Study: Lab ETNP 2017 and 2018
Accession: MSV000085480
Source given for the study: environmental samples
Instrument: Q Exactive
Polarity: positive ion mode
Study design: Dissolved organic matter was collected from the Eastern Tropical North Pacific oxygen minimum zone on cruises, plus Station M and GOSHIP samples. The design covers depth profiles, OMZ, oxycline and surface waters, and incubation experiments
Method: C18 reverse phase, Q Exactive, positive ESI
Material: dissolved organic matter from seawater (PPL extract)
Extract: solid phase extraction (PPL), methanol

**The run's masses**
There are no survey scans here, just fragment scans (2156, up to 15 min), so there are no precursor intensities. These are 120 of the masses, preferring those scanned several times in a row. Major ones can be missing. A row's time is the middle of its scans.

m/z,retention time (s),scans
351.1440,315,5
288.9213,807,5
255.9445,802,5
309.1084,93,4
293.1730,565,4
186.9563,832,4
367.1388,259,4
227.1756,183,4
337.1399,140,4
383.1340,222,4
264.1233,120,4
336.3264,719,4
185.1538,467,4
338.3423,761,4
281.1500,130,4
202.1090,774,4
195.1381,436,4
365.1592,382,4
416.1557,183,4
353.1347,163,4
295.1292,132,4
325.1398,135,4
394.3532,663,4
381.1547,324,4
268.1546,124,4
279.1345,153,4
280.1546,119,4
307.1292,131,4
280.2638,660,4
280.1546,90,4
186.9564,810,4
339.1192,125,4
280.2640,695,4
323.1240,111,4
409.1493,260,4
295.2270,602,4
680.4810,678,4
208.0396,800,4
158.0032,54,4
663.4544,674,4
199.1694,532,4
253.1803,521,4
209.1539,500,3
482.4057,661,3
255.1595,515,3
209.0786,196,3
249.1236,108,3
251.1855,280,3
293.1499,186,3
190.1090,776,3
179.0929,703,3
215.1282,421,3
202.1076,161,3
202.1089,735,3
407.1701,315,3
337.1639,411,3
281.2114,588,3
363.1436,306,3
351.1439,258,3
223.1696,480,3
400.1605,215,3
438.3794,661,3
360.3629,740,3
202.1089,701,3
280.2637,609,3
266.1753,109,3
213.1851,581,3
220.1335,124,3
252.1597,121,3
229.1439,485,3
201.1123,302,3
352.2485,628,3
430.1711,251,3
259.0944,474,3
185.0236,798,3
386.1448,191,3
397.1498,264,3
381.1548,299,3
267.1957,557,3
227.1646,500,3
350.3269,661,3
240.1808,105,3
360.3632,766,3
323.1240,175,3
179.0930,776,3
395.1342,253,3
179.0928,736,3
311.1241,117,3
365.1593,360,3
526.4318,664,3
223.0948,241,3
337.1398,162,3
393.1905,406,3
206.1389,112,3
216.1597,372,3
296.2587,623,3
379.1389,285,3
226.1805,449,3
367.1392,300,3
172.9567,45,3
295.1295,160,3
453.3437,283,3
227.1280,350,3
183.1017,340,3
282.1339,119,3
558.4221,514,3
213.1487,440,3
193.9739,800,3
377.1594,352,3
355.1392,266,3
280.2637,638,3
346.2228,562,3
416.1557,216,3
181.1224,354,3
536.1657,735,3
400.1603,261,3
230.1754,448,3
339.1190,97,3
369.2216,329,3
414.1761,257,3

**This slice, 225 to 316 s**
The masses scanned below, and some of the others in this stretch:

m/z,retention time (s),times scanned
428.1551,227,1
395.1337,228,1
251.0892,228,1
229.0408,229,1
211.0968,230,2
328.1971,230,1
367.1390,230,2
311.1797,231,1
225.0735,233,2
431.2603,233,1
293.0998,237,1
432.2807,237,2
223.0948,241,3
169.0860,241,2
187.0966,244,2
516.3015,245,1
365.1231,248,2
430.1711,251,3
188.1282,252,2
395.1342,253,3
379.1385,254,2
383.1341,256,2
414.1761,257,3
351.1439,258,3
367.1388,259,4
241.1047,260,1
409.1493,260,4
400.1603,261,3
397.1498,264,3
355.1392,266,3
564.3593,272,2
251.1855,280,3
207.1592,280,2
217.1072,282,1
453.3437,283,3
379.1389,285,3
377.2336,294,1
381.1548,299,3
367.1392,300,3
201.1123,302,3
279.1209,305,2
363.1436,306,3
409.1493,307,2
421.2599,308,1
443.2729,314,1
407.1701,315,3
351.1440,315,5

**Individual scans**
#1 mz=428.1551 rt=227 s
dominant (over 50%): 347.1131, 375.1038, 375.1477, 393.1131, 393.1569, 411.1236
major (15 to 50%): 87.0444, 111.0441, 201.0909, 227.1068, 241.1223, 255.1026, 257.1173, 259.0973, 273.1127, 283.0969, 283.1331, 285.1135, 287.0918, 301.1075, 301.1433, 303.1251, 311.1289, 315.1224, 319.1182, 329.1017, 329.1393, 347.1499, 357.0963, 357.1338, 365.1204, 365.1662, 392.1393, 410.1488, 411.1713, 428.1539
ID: Best ion formula, uncertain: C19H26NO10+. This scan alone may not settle the call.
Peak assignments:
- 428.1539 C19H26NO10+ (precursor)
- 357.0963 C19H17O7+
- 347.1131 C18H19O7+
- 329.1017 C18H17O6+
- 319.1182 C17H19O6+
- 315.1224 C18H19O5+
- 301.1433 C18H21O4+
- 301.1075 C17H17O5+
- 287.0918 C16H15O5+
- 285.1135 C17H17O4+
- 283.1331 C18H19O3+
- 283.0969 C17H15O4+
- 273.1127 C16H17O4+
- 259.0973 C15H15O4+
- 257.1173 C16H17O3+
- 255.1026 C16H15O3+
- 241.1223 C16H17O2+
- 227.1068 C15H15O2+
- 201.0909 C13H13O2+
- 111.0441 C6H7O2+
- 87.0444 C4H7O2+

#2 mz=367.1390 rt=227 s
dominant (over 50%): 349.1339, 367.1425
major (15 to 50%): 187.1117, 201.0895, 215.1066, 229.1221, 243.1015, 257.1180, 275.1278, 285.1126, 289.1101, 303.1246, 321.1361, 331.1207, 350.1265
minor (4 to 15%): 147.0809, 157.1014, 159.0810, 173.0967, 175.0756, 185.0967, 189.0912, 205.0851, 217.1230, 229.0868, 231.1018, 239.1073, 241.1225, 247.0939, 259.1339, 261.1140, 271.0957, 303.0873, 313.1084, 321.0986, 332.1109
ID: Neutral losses: 3 H2O to 313.1084, C6H10O5 to 205.0851. Low-mass fragments fit 157.1014 C12H13+.

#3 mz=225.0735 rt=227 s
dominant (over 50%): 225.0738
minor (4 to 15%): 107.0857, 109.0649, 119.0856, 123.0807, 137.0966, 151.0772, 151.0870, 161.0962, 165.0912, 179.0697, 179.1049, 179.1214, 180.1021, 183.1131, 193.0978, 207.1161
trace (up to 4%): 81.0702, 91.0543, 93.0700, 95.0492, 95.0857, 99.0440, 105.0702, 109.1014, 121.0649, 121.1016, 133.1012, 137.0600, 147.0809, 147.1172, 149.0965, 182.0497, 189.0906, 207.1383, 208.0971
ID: Ion formula C9H14NaO5+; adduct and structure open. Another ion of the same compound would help confirm this.

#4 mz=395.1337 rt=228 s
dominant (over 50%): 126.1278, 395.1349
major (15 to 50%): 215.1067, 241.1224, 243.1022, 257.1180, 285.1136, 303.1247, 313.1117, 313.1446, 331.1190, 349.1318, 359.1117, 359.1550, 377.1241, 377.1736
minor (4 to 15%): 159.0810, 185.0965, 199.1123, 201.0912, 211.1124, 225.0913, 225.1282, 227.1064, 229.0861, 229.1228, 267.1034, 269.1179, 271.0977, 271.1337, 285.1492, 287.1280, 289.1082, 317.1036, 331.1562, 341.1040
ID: Likely formula C19H22O9 ([M+H]+, ion C19H23O9+).
Peak assignments:
- 395.1349 C19H23O9+ (precursor)
- 377.1241 C19H21O8+ (loss of H2O)
- 359.1117 C19H19O7+ (loss of 2 H2O)
- 331.1190 C18H19O6+ (loss of CH2O2 + H2O)
- 289.1082 C16H17O5+
- 287.1280 C17H19O4+
- 285.1136 C17H17O4+
- 271.1337 C17H19O3+
- 271.0977 C16H15O4+
- 269.1179 C17H17O3+
- 257.1180 C16H17O3+
- 243.1022 C15H15O3+
- 241.1224 C16H17O2+
- 229.1228 C15H17O2+
- 229.0861 C14H13O3+
- 227.1064 C15H15O2+
- 225.1282 C16H17O+
- 225.0913 C15H13O2+
- 215.1067 C14H15O2+
- 211.1124 C15H15O+
- 201.0912 C13H13O2+
- 199.1123 C14H15O+
- 185.0965 C13H13O+
- 159.0810 C11H11O+

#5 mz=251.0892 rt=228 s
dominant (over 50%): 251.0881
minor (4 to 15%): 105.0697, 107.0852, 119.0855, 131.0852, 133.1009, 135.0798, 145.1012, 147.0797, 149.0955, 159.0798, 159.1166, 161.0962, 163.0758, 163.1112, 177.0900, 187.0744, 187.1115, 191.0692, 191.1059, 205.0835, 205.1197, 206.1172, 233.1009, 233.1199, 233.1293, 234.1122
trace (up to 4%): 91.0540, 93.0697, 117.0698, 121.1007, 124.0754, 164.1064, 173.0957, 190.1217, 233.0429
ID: Ion formula C11H16NaO5+; adduct and structure open. Another ion of the same compound would help confirm this.

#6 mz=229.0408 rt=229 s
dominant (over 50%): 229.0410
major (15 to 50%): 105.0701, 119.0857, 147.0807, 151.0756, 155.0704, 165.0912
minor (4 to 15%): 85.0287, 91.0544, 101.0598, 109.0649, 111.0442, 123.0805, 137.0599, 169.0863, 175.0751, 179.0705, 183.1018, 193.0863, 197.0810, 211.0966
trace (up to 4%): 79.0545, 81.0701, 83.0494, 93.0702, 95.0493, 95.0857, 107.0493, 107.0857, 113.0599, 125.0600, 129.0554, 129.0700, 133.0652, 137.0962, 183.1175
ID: Ion formula C10H10N2NaOS+; adduct and structure open. Another ion of the same compound would help confirm this. Much of the strong signal is not assigned to this ion.

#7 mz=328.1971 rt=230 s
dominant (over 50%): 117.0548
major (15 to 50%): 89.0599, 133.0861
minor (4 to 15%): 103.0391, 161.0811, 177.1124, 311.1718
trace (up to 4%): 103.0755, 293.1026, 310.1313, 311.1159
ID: [M+NH4]+ of C13H26O8; a weak lead is COC(=O)COCCOCCOCCOCCOCCO or something close to it.
Chance of each structure for C13H26O8 [M+NH4]+:
- 24% COC(=O)COCCOCCOCCOCCOCCO
- 76% other
Peak assignments:
- 177.1124 C8H17O4+
- 161.0811 C7H13O4+
- 133.0861 C6H13O3+
- 117.0548 C5H9O3+
- 103.0391 C4H7O3+
- 89.0599 C4H9O2+

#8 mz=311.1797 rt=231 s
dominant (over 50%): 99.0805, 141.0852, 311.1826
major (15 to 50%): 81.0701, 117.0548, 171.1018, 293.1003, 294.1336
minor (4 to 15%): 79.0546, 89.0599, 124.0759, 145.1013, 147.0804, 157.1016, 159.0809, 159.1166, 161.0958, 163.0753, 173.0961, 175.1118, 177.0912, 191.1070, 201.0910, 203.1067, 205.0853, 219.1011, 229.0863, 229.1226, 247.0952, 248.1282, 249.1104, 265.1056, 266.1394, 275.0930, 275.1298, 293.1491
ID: Low-mass fragments fit 159.1166 C12H15+, 145.1013 C11H13+, 124.0759 C7H10NO+, 117.0548 C5H9O3+, 99.0805 C6H11O+, 89.0599 C4H9O2+, 81.0701 C6H9+, 79.0546 C6H7+. Possible markers: 89.0599 (polyethylene glycol unit).

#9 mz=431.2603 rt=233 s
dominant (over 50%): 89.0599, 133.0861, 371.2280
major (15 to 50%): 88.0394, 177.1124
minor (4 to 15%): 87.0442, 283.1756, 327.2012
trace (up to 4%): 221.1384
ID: Likely formula C17H35NO10 ([M+NH4]+, ion C17H39N2O10+).
Chance of each structure for C17H35NO10 [M+NH4]+:
- 22% NC(=O)OCCOCCOCCOCCOCCOCCOCCOCCO (in silico)
- 78% other
Peak assignments:
- 371.2280 C16H35O9+ (loss of CH4N2O)
- 327.2012 C14H31O8+
- 283.1756 C12H27O7+
- 177.1124 C8H17O4+
- 133.0861 C6H13O3+
- 89.0599 C4H9O2+
- 88.0394 C3H6NO2+
- 87.0442 C4H7O2+

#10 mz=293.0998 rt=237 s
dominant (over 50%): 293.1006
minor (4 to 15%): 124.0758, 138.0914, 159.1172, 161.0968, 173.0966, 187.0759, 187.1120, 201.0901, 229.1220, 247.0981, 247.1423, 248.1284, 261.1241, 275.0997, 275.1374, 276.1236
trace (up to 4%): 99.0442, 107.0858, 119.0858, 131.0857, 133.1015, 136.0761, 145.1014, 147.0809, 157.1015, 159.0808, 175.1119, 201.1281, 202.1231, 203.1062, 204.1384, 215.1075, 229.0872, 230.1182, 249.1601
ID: Best ion formula, uncertain: C13H18NaO6+. Another ion of the same compound would help confirm this.

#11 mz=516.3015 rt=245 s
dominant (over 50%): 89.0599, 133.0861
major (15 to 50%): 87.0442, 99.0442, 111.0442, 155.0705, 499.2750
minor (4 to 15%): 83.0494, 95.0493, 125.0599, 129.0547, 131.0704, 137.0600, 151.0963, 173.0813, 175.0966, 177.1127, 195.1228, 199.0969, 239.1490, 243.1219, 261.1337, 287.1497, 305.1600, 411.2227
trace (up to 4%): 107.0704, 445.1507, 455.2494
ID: Best ion formula, uncertain: C22H46NO12+.
Chance of each structure for C22H42O12 [M+NH4]+:
- 28% OCCOCCOCCOCCOC1COC2C(OCCOCCOCCOCCO)COC12
- 6% O=C(CCCCC(=O)OCCOCCOCCOCCO)OCCOCCOCCOCCO
- 3% OCCOCCOCCOCCOCCOC1COC2C(OCCOCCOCCO)COC12 (in silico)
- 63% other
Peak assignments:
- 499.2750 C22H43O12+ (loss of NH3)
- 411.2227 C18H35O10+
- 261.1337 C12H21O6+
- 239.1490 C10H23O6+
- 199.0969 C10H15O4+
- 195.1228 C8H19O5+
- 177.1127 C8H17O4+
- 175.0966 C8H15O4+
- 173.0813 C8H13O4+
- 155.0705 C8H11O3+
- 151.0963 C6H15O4+
- 137.0600 C8H9O2+
- 133.0861 C6H13O3+
- 131.0704 C6H11O3+
- 129.0547 C6H9O3+
- 125.0599 C7H9O2+
- 111.0442 C6H7O2+
- 99.0442 C5H7O2+
- 95.0493 C6H7O+
- 89.0599 C4H9O2+
- 87.0442 C4H7O2+
- 83.0494 C5H7O+

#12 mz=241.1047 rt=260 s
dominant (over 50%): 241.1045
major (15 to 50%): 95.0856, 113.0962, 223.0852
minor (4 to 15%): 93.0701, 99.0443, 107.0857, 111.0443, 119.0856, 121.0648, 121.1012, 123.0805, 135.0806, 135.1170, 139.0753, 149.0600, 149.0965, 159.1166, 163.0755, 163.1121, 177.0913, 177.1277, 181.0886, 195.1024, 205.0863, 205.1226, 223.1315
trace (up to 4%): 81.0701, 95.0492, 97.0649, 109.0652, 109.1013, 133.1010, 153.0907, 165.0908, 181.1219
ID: Best ion formula, uncertain: C10H18NaO5+. Another ion of the same compound would help confirm this.
Peak assignments:
- 241.1045 C10H18NaO5+ (precursor)
- 165.0908 C10H13O2+
- 163.0755 C10H11O2+
- 153.0907 C9H13O2+
- 149.0965 C10H13O+
- 149.0600 C9H9O2+
- 139.0753 C8H11O2+
- 135.0806 C9H11O+
- 123.0805 C8H11O+
- 121.1012 C9H13+
- 121.0648 C8H9O+
- 119.0856 C9H11+
- 113.0962 C7H13O+
- 111.0443 C6H7O2+
- 109.1013 C8H13+
- 109.0652 C7H9O+
- 107.0857 C8H11+
- 99.0443 C5H7O2+
- 97.0649 C6H9O+
- 95.0856 C7H11+
- 95.0492 C6H7O+
- 93.0701 C7H9+
- 81.0701 C6H9+

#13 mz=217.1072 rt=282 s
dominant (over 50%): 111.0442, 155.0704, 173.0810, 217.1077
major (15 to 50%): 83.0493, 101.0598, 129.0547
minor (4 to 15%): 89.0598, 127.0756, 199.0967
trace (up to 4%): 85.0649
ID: Tentatively Lactone G (AA-DEG), O=C1CCCCC(=O)OCCOCCO1 (C10H16O5, [M+H]+).
Chance of each structure for C10H16O5 [M+H]+:
- 62% Lactone G (AA-DEG), O=C1CCCCC(=O)OCCOCCO1
- 38% other
Peak assignments:
- 217.1077 C10H17O5+ (precursor)
- 199.0967 C10H15O4+ (loss of H2O)
- 173.0810 C8H13O4+ (loss of C2H4O)
- 155.0704 C8H11O3+ (loss of C2H6O2)
- 129.0547 C6H9O3+ (loss of C4H8O2)
- 127.0756 C7H11O2+ (loss of C3H6O3)
- 111.0442 C6H7O2+
- 101.0598 C5H9O2+
- 89.0598 C4H9O2+
- 83.0493 C5H7O+

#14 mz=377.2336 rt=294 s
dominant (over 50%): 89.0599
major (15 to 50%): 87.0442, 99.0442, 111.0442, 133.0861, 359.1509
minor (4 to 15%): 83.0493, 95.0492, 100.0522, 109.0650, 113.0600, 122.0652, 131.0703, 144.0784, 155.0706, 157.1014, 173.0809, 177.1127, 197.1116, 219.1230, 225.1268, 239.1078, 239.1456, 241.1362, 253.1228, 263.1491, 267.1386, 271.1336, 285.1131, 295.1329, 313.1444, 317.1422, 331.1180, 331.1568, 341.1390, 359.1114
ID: Best ion formula, uncertain: C22H33O5+.
Peak assignments:
- 219.1230 C10H19O5+
- 173.0809 C8H13O4+
- 157.1014 C12H13+
- 155.0706 C8H11O3+
- 131.0703 C6H11O3+
- 113.0600 C6H9O2+
- 111.0442 C6H7O2+
- 109.0650 C7H9O+
- 99.0442 C5H7O2+
- 95.0492 C6H7O+
- 87.0442 C4H7O2+
- 83.0493 C5H7O+

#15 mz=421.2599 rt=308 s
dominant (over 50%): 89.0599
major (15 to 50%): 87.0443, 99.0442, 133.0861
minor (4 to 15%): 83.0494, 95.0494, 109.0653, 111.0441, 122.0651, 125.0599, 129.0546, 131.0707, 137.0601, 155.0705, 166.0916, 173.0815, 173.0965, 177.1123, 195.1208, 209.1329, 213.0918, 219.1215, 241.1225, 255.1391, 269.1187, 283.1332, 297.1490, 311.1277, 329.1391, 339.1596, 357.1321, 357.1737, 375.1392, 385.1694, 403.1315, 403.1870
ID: Formula candidates: C24H37O6+ 0.28. Low-mass fragments fit 155.0705 C8H11O3+, 137.0601 C8H9O2+, 133.0861 C6H13O3+, 131.0707 C6H11O3+, 129.0546 C6H9O3+, 111.0441 C6H7O2+, 109.0653 C7H9O+, 99.0442 C5H7O2+, 95.0494 C6H7O+, 89.0599 C4H9O2+, 87.0443 C4H7O2+, 83.0494 C5H7O+. Possible markers: 133.0861 (polyethylene glycol unit), 89.0599 (polyethylene glycol unit).

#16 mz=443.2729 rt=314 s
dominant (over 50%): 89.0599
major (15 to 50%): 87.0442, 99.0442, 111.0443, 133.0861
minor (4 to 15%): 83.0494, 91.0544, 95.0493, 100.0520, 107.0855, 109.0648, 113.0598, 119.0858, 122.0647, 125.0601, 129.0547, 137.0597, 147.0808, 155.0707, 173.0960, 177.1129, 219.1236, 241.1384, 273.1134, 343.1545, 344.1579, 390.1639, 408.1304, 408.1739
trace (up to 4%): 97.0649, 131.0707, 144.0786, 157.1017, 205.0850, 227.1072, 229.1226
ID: Low-mass fragments fit 155.0707 C8H11O3+, 133.0861 C6H13O3+, 129.0547 C6H9O3+, 125.0601 C7H9O2+, 119.0858 C9H11+, 113.0598 C6H9O2+, 111.0443 C6H7O2+, 109.0648 C7H9O+, 107.0855 C8H11+, 99.0442 C5H7O2+, 95.0493 C6H7O+, 89.0599 C4H9O2+, 87.0442 C4H7O2+, 83.0494 C5H7O+. Possible markers: 133.0861 (polyethylene glycol unit), 89.0599 (polyethylene glycol unit).

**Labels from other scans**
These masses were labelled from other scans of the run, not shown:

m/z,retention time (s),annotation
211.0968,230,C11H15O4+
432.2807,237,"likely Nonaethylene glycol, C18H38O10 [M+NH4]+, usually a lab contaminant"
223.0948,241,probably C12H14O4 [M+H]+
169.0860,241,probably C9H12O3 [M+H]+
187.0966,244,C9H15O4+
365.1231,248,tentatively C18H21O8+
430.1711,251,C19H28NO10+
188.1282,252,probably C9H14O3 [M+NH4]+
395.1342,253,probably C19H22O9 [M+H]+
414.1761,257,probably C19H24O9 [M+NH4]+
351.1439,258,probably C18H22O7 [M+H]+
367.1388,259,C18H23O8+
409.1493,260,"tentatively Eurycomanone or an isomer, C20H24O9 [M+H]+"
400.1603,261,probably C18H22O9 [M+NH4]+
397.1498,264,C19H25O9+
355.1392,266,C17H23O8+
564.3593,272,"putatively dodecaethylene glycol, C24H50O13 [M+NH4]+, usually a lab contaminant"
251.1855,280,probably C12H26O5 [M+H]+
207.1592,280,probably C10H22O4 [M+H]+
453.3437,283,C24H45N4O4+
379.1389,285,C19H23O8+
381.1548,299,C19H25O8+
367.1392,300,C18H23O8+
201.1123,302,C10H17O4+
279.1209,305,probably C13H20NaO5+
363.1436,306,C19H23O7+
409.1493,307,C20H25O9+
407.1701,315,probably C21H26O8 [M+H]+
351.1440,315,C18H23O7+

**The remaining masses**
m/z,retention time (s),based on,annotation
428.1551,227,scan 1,tentatively C19H26NO10+
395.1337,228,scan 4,probably C19H22O9 [M+H]+
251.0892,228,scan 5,probably C11H16NaO5+
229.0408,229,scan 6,probably C10H10N2NaOS+ (the spectrum may be mixed)
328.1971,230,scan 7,"tentatively COC(=O)COCCOCCOCCOCCOCCO or an isomer, C13H26O8 [M+NH4]+, usually a lab contaminant"
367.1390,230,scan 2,unknown
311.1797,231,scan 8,unknown
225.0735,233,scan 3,probably C9H14NaO5+
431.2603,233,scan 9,probably C17H35NO10 [M+NH4]+
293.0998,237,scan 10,tentatively C13H18NaO6+
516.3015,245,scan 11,"tentatively C22H46NO12+, in a PEG-type series, so probably a contaminant"
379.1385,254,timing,probably [M+H-H2O]+ of the molecule that gives 414.1761 (C19H24O9)
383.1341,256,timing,probably [M+H]+ of the molecule that gives 400.1603 (C18H22O9)
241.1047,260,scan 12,tentatively C10H18NaO5+
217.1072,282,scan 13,"tentatively Lactone G (AA-DEG), C10H16O5 [M+H]+, usually a lab contaminant"
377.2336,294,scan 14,tentatively C22H33O5+
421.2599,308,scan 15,unknown
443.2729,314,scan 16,unknown

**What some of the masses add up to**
- At 257 s, 2 masses probably come from one molecule, C19H24O9: 414.1761 [M+NH4]+ and 379.1385 [M+H-H2O]+.
- At 261 s, 2 masses probably come from one molecule, C18H22O9: 400.1603 [M+NH4]+ and 383.1341 [M+H]+.